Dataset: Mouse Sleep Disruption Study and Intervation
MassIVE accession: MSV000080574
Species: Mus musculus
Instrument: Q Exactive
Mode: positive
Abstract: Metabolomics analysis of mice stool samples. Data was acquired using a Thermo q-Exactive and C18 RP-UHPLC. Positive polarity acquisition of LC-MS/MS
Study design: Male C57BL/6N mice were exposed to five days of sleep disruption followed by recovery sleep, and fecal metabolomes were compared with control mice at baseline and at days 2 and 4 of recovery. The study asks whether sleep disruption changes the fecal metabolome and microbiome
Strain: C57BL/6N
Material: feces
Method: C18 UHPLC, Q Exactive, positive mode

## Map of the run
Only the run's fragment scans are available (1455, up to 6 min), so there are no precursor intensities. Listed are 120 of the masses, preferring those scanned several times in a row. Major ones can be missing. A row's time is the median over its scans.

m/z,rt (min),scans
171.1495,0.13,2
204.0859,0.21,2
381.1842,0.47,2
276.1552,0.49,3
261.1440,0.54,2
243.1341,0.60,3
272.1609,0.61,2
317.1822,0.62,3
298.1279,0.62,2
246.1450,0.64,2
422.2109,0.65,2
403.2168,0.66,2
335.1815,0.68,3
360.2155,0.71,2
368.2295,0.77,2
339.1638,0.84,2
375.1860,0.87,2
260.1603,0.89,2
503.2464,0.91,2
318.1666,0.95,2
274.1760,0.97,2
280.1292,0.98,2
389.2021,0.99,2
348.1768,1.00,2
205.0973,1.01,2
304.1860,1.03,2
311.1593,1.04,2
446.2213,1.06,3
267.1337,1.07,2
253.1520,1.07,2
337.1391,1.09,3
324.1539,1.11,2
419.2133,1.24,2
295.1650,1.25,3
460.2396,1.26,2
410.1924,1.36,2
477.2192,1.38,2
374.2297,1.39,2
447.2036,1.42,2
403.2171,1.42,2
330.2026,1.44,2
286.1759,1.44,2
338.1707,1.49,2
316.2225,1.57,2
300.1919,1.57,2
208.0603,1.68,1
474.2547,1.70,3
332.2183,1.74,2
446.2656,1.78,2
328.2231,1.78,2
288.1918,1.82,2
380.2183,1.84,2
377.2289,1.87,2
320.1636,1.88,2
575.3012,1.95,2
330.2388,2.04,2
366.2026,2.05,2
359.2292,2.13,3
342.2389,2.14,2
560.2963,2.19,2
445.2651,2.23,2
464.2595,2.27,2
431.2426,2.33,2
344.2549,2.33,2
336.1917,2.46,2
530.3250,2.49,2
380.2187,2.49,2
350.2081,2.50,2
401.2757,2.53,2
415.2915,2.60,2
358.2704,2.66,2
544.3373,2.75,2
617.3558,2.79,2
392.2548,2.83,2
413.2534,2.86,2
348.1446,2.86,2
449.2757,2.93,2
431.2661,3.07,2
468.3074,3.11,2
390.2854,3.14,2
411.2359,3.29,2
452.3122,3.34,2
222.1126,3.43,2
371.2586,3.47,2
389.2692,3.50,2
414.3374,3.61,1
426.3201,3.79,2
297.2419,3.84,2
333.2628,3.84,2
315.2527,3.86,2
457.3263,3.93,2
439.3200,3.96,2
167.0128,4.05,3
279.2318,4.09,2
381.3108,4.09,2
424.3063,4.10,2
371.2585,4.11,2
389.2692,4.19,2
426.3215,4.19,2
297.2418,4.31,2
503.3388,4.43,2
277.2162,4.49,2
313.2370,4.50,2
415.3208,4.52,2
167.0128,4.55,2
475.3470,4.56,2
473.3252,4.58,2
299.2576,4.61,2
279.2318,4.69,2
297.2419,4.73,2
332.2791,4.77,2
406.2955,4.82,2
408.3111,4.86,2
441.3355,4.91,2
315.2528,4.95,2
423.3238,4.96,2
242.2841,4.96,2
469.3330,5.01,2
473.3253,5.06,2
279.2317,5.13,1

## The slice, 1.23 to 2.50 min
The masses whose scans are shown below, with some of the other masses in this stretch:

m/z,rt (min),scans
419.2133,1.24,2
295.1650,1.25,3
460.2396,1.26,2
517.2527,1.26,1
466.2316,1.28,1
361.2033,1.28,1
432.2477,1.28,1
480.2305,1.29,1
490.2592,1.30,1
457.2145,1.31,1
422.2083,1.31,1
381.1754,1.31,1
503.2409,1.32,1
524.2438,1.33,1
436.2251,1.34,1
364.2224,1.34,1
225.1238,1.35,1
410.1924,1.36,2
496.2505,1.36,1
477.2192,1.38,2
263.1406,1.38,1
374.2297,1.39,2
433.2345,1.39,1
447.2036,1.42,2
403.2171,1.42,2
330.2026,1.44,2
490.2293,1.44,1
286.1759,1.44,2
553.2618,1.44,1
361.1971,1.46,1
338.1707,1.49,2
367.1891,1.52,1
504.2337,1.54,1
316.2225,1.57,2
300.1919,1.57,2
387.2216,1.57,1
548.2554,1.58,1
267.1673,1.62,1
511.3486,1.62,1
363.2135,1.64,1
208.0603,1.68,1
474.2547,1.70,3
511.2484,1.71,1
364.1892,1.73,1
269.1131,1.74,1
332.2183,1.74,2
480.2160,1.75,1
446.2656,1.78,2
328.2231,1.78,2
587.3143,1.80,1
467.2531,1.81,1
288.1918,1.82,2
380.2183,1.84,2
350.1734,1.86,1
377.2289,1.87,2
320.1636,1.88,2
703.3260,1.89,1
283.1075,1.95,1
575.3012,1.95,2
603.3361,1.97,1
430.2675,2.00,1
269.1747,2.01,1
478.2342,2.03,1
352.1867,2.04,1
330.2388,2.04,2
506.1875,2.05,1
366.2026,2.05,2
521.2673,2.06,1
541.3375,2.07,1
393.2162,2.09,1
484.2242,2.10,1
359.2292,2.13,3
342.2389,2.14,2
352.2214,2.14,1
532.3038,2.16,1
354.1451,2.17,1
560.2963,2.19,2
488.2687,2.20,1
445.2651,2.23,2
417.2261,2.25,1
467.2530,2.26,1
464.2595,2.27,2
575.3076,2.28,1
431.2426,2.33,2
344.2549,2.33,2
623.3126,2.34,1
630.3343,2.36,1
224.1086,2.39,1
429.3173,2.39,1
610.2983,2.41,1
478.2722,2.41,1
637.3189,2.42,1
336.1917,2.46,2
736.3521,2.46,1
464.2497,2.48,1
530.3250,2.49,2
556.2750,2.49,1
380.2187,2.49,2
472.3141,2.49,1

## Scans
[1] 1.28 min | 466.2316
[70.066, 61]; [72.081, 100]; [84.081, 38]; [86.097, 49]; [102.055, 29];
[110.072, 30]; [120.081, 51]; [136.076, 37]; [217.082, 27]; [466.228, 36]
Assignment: C21H32N5O7+; most likely C21H31N5O7 as [M+H]+. No structure assigned. This scan alone may not settle the call. (p = 0.84).
Peak formulas, by exact mass:
  70.066 = C4H8N+
  72.081 = C4H10N+
  84.081 = C5H10N+
  86.097 = C5H12N+
  102.055 = C4H8NO2+
  110.072 = C5H8N3+
  136.076 = C8H10NO+
  217.082 = C8H13N2O5+
  466.228 = precursor

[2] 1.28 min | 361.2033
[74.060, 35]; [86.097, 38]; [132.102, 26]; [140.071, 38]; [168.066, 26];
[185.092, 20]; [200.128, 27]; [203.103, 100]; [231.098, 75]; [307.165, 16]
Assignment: Fragments with one fitting formula: 86.097 C5H12N+, 74.060 C3H8NO+. No formula scored well. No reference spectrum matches.

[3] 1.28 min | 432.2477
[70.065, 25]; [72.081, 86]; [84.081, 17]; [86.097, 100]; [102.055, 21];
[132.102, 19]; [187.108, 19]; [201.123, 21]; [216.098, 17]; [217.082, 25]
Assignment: C18H34N5O7+; most likely C18H33N5O7 as [M+H]+. No structure assigned. This scan alone may not settle the call. (p = 0.75).
Peak formulas, by exact mass:
  70.065 = C4H8N+
  72.081 = C4H10N+
  84.081 = C5H10N+
  86.097 = C5H12N+
  102.055 = C4H8NO2+
  132.102 = C6H14NO2+
  187.108 = C8H15N2O3+
  201.123 = C9H17N2O3+
  216.098 = C8H14N3O4+
  217.082 = C8H13N2O5+

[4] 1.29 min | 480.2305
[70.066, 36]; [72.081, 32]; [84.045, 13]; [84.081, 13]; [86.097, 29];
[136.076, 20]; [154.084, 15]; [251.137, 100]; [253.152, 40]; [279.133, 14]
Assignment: Fragments with one fitting formula: 86.097 C5H12N+, 84.081 C5H10N+, 84.045 C4H6NO+, 72.081 C4H10N+, 70.066 C4H8N+. No formula scored well. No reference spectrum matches.

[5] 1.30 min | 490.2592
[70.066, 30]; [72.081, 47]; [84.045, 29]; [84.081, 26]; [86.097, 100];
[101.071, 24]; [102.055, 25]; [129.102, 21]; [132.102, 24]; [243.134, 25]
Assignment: Fragments with one fitting formula: 102.055 C4H8NO2+, 101.071 C4H9N2O+, 86.097 C5H12N+, 84.081 C5H10N+, 84.045 C4H6NO+, 72.081 C4H10N+, 70.066 C4H8N+. No formula scored well. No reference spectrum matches.

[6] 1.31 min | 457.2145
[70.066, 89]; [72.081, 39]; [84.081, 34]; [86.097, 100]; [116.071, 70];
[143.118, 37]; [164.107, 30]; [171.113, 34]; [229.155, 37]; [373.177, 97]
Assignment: Fragments with one fitting formula: 164.107 C10H14NO+, 116.071 C5H10NO2+, 86.097 C5H12N+, 84.081 C5H10N+, 72.081 C4H10N+, 70.066 C4H8N+. No formula scored well. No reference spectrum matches.

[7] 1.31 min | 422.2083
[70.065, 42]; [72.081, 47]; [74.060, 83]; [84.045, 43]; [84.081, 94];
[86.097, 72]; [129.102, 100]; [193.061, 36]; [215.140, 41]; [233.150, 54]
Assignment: Fragments with one fitting formula: 86.097 C5H12N+, 84.081 C5H10N+, 84.045 C4H6NO+, 74.060 C3H8NO+, 72.081 C4H10N+, 70.065 C4H8N+. Ranked ion formulas (unconfirmed): C24H28N3O4+, score 0.28. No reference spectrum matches.

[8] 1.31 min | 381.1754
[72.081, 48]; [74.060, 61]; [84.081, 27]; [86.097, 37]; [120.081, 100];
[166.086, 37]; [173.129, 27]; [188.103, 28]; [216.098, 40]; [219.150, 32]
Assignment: [M+H]+ of C17H24N4O6; probably Asn-Thr-Phe, CC(O)C(NC(=O)C(N)CC(N)=O)C(=O)NC(Cc1ccccc1)C(=O)O or a near isomer. (p = 0.72). Class: Polypeptides.
Peak formulas, by exact mass:
  72.081 = C4H10N+
  74.060 = C3H8NO+
  84.081 = C5H10N+
  86.097 = C5H12N+
  166.086 = C9H12NO2+
  173.129 = C8H17N2O2+
  188.103 = C7H14N3O3+ (loss of C10H11NO3)
  216.098 = C8H14N3O4+ (loss of C9H11NO2)
  219.150 = C13H19N2O+ (loss of C4H6N2O5)

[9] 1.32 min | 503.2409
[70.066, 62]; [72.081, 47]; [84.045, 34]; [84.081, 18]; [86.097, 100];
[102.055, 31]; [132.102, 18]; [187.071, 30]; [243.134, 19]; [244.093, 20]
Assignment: Fragments with one fitting formula: 102.055 C4H8NO2+, 86.097 C5H12N+, 84.081 C5H10N+, 84.045 C4H6NO+, 72.081 C4H10N+, 70.066 C4H8N+. No formula scored well. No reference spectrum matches.

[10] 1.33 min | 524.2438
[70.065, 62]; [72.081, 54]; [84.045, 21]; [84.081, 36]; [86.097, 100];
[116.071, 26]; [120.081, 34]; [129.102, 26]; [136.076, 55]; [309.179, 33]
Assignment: Fragments with one fitting formula: 116.071 C5H10NO2+, 86.097 C5H12N+, 84.081 C5H10N+, 84.045 C4H6NO+, 72.081 C4H10N+, 70.065 C4H8N+. No formula scored well. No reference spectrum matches.

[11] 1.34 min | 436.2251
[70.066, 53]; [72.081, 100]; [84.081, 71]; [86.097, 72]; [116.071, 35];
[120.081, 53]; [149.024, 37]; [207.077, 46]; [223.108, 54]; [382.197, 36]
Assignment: Fragments with one fitting formula: 116.071 C5H10NO2+, 86.097 C5H12N+, 84.081 C5H10N+, 72.081 C4H10N+, 70.066 C4H8N+. No formula scored well. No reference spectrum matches.

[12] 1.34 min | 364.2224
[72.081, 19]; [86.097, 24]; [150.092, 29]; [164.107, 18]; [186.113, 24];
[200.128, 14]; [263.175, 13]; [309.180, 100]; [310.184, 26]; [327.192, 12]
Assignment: Fragments with one fitting formula: 86.097 C5H12N+, 72.081 C4H10N+. Ranked ion formulas (unconfirmed): C19H30N3O4+, score 0.42. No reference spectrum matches.

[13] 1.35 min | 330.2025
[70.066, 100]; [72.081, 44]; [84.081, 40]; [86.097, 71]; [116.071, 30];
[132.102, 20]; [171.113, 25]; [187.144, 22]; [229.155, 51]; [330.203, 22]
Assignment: C15H28N3O5+; most likely C15H27N3O5 as [M+H]+. No structure assigned. (p = 0.96).
Possible structures for C15H27N3O5 [M+H]+ (probability):
  Thr-Ile-Pro, CCC(C)C(NC(=O)C(N)C(C)O)C(=O)N1CCCC1C(=O)O 0.18
  Thr-Pro-Ile, CCC(C)C(NC(=O)C1CCCN1C(=O)C(N)C(C)O)C(=O)O 0.04
  not listed 0.78
Peak formulas, by exact mass:
  70.066 = C4H8N+
  72.081 = C4H10N+
  84.081 = C5H10N+
  86.097 = C5H12N+
  116.071 = C5H10NO2+
  132.102 = C6H14NO2+ (loss of C9H14N2O3)
  171.113 = C8H15N2O2+ (loss of C7H13NO3)
  187.144 = C9H19N2O2+ (loss of C6H9NO3)
  229.155 = C11H21N2O3+ (loss of C4H7NO2)
  330.203 = precursor

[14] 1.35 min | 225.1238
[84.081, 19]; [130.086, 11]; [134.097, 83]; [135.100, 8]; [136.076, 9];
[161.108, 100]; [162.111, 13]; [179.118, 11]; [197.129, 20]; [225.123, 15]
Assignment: C11H17N2O3+; most likely C11H16N2O3 as [M+H]+. No structure assigned. (p = 0.81).
Possible structures for C11H16N2O3 [M+H]+ (probability):
  2-amino-6-(2-formylpyrrol-1-yl)hexanoic acid, NC(CCCCn1cccc1C=O)C(=O)O 0.20
  O=CNC(CCCCn1cccc1)C(=O)O (in silico) 0.05
  not listed 0.75
Peak formulas, by exact mass:
  84.081 = C5H10N+ (loss of C6H7NO3)
  130.086 = C6H12NO2+ (loss of C5H5NO)
  134.097 = C9H12N+ (loss of C2H5NO3)
  136.076 = C8H10NO+ (loss of C3H7NO2)
  161.108 = C10H13N2+ (loss of CH2O2 + H2O)
  179.118 = C10H15N2O+ (loss of CH2O2)
  197.129 = C10H17N2O2+ (loss of CO)
  225.123 = precursor

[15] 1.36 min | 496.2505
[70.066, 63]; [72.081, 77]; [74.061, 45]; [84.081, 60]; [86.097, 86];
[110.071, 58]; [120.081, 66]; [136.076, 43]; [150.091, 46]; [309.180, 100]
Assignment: Fragments with one fitting formula: 86.097 C5H12N+, 84.081 C5H10N+, 74.061 C3H8NO+, 72.081 C4H10N+, 70.066 C4H8N+. No formula scored well. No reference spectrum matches.

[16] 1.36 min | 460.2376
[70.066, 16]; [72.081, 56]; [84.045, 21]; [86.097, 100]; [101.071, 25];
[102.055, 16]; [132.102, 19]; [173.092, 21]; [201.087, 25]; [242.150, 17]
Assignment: C19H34N5O8+; most likely C19H33N5O8 as [M+H]+. No structure assigned. (p = 0.85).
Peak formulas, by exact mass:
  70.066 = C4H8N+
  72.081 = C4H10N+
  84.045 = C4H6NO+
  86.097 = C5H12N+
  101.071 = C4H9N2O+
  102.055 = C4H8NO2+
  132.102 = C6H14NO2+
  173.092 = C7H13N2O3+
  201.087 = C8H13N2O4+
  242.150 = C11H20N3O3+

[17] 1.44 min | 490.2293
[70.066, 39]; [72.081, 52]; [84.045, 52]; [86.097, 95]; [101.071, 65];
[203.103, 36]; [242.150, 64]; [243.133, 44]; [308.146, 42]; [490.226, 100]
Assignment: Ion formula probably C21H33N5NaO7+. Another ion of the same compound would help confirm this. (p = 0.69).
Peak formulas, by exact mass:
  70.066 = C4H8N+
  72.081 = C4H10N+
  84.045 = C4H6NO+
  86.097 = C5H12N+
  101.071 = C4H9N2O+
  203.103 = C8H15N2O4+
  242.150 = C11H20N3O3+
  243.133 = C11H19N2O4+
  490.226 = precursor

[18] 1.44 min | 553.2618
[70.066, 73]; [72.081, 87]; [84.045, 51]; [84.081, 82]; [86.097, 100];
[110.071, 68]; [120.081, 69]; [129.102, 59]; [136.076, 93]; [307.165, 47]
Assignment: Fragments with one fitting formula: 110.071 C5H8N3+, 86.097 C5H12N+, 84.081 C5H10N+, 84.045 C4H6NO+, 72.081 C4H10N+, 70.066 C4H8N+. No formula scored well. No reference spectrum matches.

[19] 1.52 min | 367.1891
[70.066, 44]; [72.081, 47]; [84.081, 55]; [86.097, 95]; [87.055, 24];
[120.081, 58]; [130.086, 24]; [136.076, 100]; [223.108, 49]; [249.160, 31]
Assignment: Fragments with one fitting formula: 87.055 C3H7N2O+, 86.097 C5H12N+, 84.081 C5H10N+, 72.081 C4H10N+, 70.066 C4H8N+. No formula scored well. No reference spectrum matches.

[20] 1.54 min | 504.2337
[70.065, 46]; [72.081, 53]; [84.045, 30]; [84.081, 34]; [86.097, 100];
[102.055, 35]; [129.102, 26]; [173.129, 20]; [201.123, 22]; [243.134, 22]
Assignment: Ion formula probably C20H34N5O10+. (p = 0.75).
Peak formulas, by exact mass:
  70.065 = C4H8N+
  72.081 = C4H10N+
  84.045 = C4H6NO+
  84.081 = C5H10N+
  86.097 = C5H12N+
  102.055 = C4H8NO2+
  173.129 = C8H17N2O2+
  201.123 = C9H17N2O3+
  243.134 = C11H19N2O4+

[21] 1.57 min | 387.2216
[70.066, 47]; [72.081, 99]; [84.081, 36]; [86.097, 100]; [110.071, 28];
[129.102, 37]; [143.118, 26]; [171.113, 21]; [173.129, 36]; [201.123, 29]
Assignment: C17H31N4O6+; most likely C17H30N4O6 as [M+H]+. No structure assigned. (p = 0.86). Class: Polypeptides. This scan alone may not settle the call.
Peak formulas, by exact mass:
  70.066 = C4H8N+
  72.081 = C4H10N+
  84.081 = C5H10N+
  86.097 = C5H12N+
  110.071 = C5H8N3+
  143.118 = C7H15N2O+
  171.113 = C8H15N2O2+
  173.129 = C8H17N2O2+
  201.123 = C9H17N2O3+ (loss of C8H14N2O3)

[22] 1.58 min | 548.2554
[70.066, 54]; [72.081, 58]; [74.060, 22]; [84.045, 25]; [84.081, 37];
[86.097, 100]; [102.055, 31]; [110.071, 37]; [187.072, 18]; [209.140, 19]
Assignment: Ion formula probably C22H38N5O11+. This scan alone may not settle the call. (p = 0.74).
Peak formulas, by exact mass:
  70.066 = C4H8N+
  72.081 = C4H10N+
  74.060 = C3H8NO+
  84.045 = C4H6NO+
  84.081 = C5H10N+
  86.097 = C5H12N+
  102.055 = C4H8NO2+
  110.071 = C5H8N3+
  187.072 = C7H11N2O4+
  209.140 = C10H17N4O+

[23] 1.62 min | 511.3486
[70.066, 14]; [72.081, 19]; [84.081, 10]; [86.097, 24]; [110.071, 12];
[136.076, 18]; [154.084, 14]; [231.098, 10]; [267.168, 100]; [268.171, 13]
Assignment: C24H48N4NaO6+; most likely C12H24N2O3 as [2M+Na]+. No structure assigned. Another ion of the same compound would help confirm this. (p = 0.74).
Peak formulas, by exact mass:
  70.066 = C4H8N+
  72.081 = C4H10N+
  84.081 = C5H10N+
  86.097 = C5H12N+
  110.071 = C5H8N3+
  136.076 = C8H10NO+
  154.084 = C6H13NNaO2+
  231.098 = C9H15N2O5+

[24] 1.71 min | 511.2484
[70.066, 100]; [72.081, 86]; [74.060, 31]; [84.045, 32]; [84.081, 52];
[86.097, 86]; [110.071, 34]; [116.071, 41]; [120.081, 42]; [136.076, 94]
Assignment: Ion formula probably C20H36N6NaO8+. Another ion of the same compound would help confirm this. (p = 0.76).
Peak formulas, by exact mass:
  70.066 = C4H8N+
  72.081 = C4H10N+
  74.060 = C3H8NO+
  84.045 = C4H6NO+
  84.081 = C5H10N+
  86.097 = C5H12N+
  110.071 = C5H8N3+
  116.071 = C5H10NO2+
  136.076 = C8H10NO+

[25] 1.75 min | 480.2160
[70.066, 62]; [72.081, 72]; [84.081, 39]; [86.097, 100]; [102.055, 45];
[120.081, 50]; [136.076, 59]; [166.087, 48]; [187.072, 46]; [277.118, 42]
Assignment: Fragments with one fitting formula: 102.055 C4H8NO2+, 86.097 C5H12N+, 84.081 C5H10N+, 72.081 C4H10N+, 70.066 C4H8N+. Ranked ion formulas (unconfirmed): C23H34N3O6S+, score 0.12. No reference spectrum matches.

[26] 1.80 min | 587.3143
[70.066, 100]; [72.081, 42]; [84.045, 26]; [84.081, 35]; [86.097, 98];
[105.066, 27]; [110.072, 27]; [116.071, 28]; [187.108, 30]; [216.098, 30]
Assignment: Fragments with one fitting formula: 116.071 C5H10NO2+, 105.066 C3H9N2O2+, 86.097 C5H12N+, 84.081 C5H10N+, 84.045 C4H6NO+, 72.081 C4H10N+, 70.066 C4H8N+. No formula scored well. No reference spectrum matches.

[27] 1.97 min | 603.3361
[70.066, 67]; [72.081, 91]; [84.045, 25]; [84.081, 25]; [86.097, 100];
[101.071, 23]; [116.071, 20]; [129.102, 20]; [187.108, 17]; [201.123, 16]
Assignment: Fragments with one fitting formula: 116.071 C5H10NO2+, 101.071 C4H9N2O+, 86.097 C5H12N+, 84.081 C5H10N+, 84.045 C4H6NO+, 72.081 C4H10N+, 70.066 C4H8N+. No formula scored well. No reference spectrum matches.

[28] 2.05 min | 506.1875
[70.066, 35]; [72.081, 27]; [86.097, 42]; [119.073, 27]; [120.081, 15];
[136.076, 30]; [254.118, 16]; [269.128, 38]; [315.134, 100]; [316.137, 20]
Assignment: Fragments with one fitting formula: 86.097 C5H12N+, 72.081 C4H10N+, 70.066 C4H8N+. No formula scored well. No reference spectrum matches.

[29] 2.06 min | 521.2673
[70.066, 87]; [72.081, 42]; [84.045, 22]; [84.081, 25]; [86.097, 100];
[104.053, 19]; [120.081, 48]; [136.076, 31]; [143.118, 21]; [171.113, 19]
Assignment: Fragments with one fitting formula: 86.097 C5H12N+, 84.081 C5H10N+, 84.045 C4H6NO+, 72.081 C4H10N+, 70.066 C4H8N+. Ranked ion formulas (unconfirmed): C27H41N2O6S+, score 0.19. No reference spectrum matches.

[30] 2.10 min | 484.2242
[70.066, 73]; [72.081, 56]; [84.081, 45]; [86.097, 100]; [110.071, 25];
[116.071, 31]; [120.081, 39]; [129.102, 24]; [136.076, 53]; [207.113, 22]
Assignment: Fragments with one fitting formula: 116.071 C5H10NO2+, 86.097 C5H12N+, 84.081 C5H10N+, 72.081 C4H10N+, 70.066 C4H8N+. No formula scored well. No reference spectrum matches.

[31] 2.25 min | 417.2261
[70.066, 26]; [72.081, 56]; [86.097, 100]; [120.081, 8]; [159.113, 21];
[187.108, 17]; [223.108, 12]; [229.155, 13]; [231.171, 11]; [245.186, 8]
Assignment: Fragments with one fitting formula: 86.097 C5H12N+, 72.081 C4H10N+, 70.066 C4H8N+. No formula scored well. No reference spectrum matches.

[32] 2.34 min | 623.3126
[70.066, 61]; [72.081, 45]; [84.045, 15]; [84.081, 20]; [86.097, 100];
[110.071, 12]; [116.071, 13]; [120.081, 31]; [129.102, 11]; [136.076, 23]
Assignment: Fragments with one fitting formula: 116.071 C5H10NO2+, 86.097 C5H12N+, 84.081 C5H10N+, 84.045 C4H6NO+, 72.081 C4H10N+, 70.066 C4H8N+. No formula scored well. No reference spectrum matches.

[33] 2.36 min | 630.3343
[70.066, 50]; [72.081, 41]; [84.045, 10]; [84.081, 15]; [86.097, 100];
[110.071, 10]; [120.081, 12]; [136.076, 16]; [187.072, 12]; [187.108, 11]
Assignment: Fragments with one fitting formula: 86.097 C5H12N+, 84.081 C5H10N+, 84.045 C4H6NO+, 72.081 C4H10N+, 70.066 C4H8N+. No formula scored well. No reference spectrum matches.

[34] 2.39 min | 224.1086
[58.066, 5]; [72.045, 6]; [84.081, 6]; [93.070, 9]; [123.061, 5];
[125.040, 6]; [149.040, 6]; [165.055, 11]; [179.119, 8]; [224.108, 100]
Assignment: Fragments with one fitting formula: 93.070 C7H9+, 72.045 C3H6NO+, 58.066 C3H8N+. No formula scored well. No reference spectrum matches.

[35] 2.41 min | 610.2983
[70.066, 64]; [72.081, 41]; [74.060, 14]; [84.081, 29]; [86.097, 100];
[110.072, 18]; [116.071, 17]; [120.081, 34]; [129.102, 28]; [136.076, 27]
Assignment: Fragments with one fitting formula: 116.071 C5H10NO2+, 86.097 C5H12N+, 84.081 C5H10N+, 74.060 C3H8NO+, 72.081 C4H10N+, 70.066 C4H8N+. No formula scored well. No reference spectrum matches.

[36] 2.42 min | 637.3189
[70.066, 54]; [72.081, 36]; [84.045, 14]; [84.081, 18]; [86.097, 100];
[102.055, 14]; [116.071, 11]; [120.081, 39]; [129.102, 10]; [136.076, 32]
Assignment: Fragments with one fitting formula: 116.071 C5H10NO2+, 102.055 C4H8NO2+, 86.097 C5H12N+, 84.081 C5H10N+, 84.045 C4H6NO+, 72.081 C4H10N+, 70.066 C4H8N+. Ranked ion formulas (unconfirmed): C28H49N2O14+, score 0.26. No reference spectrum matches.

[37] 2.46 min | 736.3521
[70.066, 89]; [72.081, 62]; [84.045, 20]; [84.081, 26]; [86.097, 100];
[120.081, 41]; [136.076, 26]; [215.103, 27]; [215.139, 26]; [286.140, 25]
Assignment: Fragments with one fitting formula: 86.097 C5H12N+, 84.081 C5H10N+, 84.045 C4H6NO+, 72.081 C4H10N+, 70.066 C4H8N+. No formula scored well. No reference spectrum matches.

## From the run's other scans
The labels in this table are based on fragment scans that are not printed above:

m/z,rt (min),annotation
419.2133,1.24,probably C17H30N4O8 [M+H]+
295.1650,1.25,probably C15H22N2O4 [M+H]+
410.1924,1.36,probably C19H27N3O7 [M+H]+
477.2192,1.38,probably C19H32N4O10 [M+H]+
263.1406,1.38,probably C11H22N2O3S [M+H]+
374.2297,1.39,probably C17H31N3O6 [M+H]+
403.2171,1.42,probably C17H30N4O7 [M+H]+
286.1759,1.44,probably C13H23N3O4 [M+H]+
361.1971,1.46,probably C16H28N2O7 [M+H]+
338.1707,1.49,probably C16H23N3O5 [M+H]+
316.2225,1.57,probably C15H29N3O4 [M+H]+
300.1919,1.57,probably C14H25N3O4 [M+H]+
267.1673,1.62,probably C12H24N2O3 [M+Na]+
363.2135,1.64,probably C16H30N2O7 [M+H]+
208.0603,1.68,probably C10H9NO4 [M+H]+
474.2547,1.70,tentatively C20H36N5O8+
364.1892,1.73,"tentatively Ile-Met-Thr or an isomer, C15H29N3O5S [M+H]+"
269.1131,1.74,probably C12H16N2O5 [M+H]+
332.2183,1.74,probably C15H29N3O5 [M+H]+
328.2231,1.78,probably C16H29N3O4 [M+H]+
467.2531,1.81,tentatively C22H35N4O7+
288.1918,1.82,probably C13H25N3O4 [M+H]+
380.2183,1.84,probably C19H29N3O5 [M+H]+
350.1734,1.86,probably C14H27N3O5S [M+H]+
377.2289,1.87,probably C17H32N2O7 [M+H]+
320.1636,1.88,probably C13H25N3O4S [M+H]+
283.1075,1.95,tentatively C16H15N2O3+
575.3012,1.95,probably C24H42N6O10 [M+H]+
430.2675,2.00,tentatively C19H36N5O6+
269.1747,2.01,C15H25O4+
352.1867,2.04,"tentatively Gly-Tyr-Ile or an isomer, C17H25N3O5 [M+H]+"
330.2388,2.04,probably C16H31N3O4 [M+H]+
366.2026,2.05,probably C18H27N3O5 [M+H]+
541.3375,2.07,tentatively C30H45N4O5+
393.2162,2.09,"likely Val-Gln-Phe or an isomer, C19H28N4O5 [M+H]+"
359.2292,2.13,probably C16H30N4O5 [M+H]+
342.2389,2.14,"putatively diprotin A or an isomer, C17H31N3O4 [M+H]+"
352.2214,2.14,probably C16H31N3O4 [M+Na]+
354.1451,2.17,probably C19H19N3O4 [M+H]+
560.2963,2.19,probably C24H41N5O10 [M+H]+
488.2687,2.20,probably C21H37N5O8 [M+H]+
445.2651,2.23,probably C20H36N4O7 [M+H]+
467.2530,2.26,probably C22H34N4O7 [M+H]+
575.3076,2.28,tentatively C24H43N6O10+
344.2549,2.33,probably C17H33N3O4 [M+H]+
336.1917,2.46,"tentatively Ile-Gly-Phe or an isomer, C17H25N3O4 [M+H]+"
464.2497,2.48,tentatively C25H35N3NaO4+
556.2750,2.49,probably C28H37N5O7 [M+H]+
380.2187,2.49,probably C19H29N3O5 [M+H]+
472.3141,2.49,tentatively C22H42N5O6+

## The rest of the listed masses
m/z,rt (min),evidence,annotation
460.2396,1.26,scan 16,probably C19H33N5O8 [M+H]+
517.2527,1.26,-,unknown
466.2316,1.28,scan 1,probably C21H31N5O7 [M+H]+
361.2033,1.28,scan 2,unknown
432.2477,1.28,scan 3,probably C18H33N5O7 [M+H]+
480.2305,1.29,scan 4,unknown
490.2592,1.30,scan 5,unknown
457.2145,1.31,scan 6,unknown
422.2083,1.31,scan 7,unknown
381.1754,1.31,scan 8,"likely Asn-Thr-Phe or an isomer, C17H24N4O6 [M+H]+"
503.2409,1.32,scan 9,unknown
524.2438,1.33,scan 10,unknown
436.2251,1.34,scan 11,unknown
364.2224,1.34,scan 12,unknown
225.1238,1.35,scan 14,probably C11H16N2O3 [M+H]+
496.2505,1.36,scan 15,unknown
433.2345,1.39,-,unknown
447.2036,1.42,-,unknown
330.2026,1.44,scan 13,probably C15H27N3O5 [M+H]+
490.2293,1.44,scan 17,tentatively C21H33N5NaO7+
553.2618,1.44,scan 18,unknown
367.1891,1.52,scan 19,unknown
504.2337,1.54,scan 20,tentatively C20H34N5O10+
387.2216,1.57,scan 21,probably C17H30N4O6 [M+H]+
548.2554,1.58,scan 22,tentatively C22H38N5O11+
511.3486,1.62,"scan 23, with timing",probably [2M+Na]+ of the molecule that gives 267.1673 (C12H24N2O3)
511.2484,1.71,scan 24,tentatively C20H36N6NaO8+
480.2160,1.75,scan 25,unknown
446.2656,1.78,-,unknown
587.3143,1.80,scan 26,unknown
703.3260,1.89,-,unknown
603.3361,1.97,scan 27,unknown
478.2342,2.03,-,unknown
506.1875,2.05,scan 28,unknown
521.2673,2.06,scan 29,unknown
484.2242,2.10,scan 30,unknown
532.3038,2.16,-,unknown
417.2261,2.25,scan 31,unknown
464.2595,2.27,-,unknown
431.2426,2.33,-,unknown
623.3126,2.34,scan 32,unknown
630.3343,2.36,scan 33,unknown
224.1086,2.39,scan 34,unknown
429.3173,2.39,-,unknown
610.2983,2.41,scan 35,unknown
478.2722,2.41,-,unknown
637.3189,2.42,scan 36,unknown
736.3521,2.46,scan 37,unknown
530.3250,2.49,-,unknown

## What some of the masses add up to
- At 1.62 min, 2 masses probably come from one molecule, C12H24N2O3: 267.1673 [M+Na]+ and 511.3486 [2M+Na]+.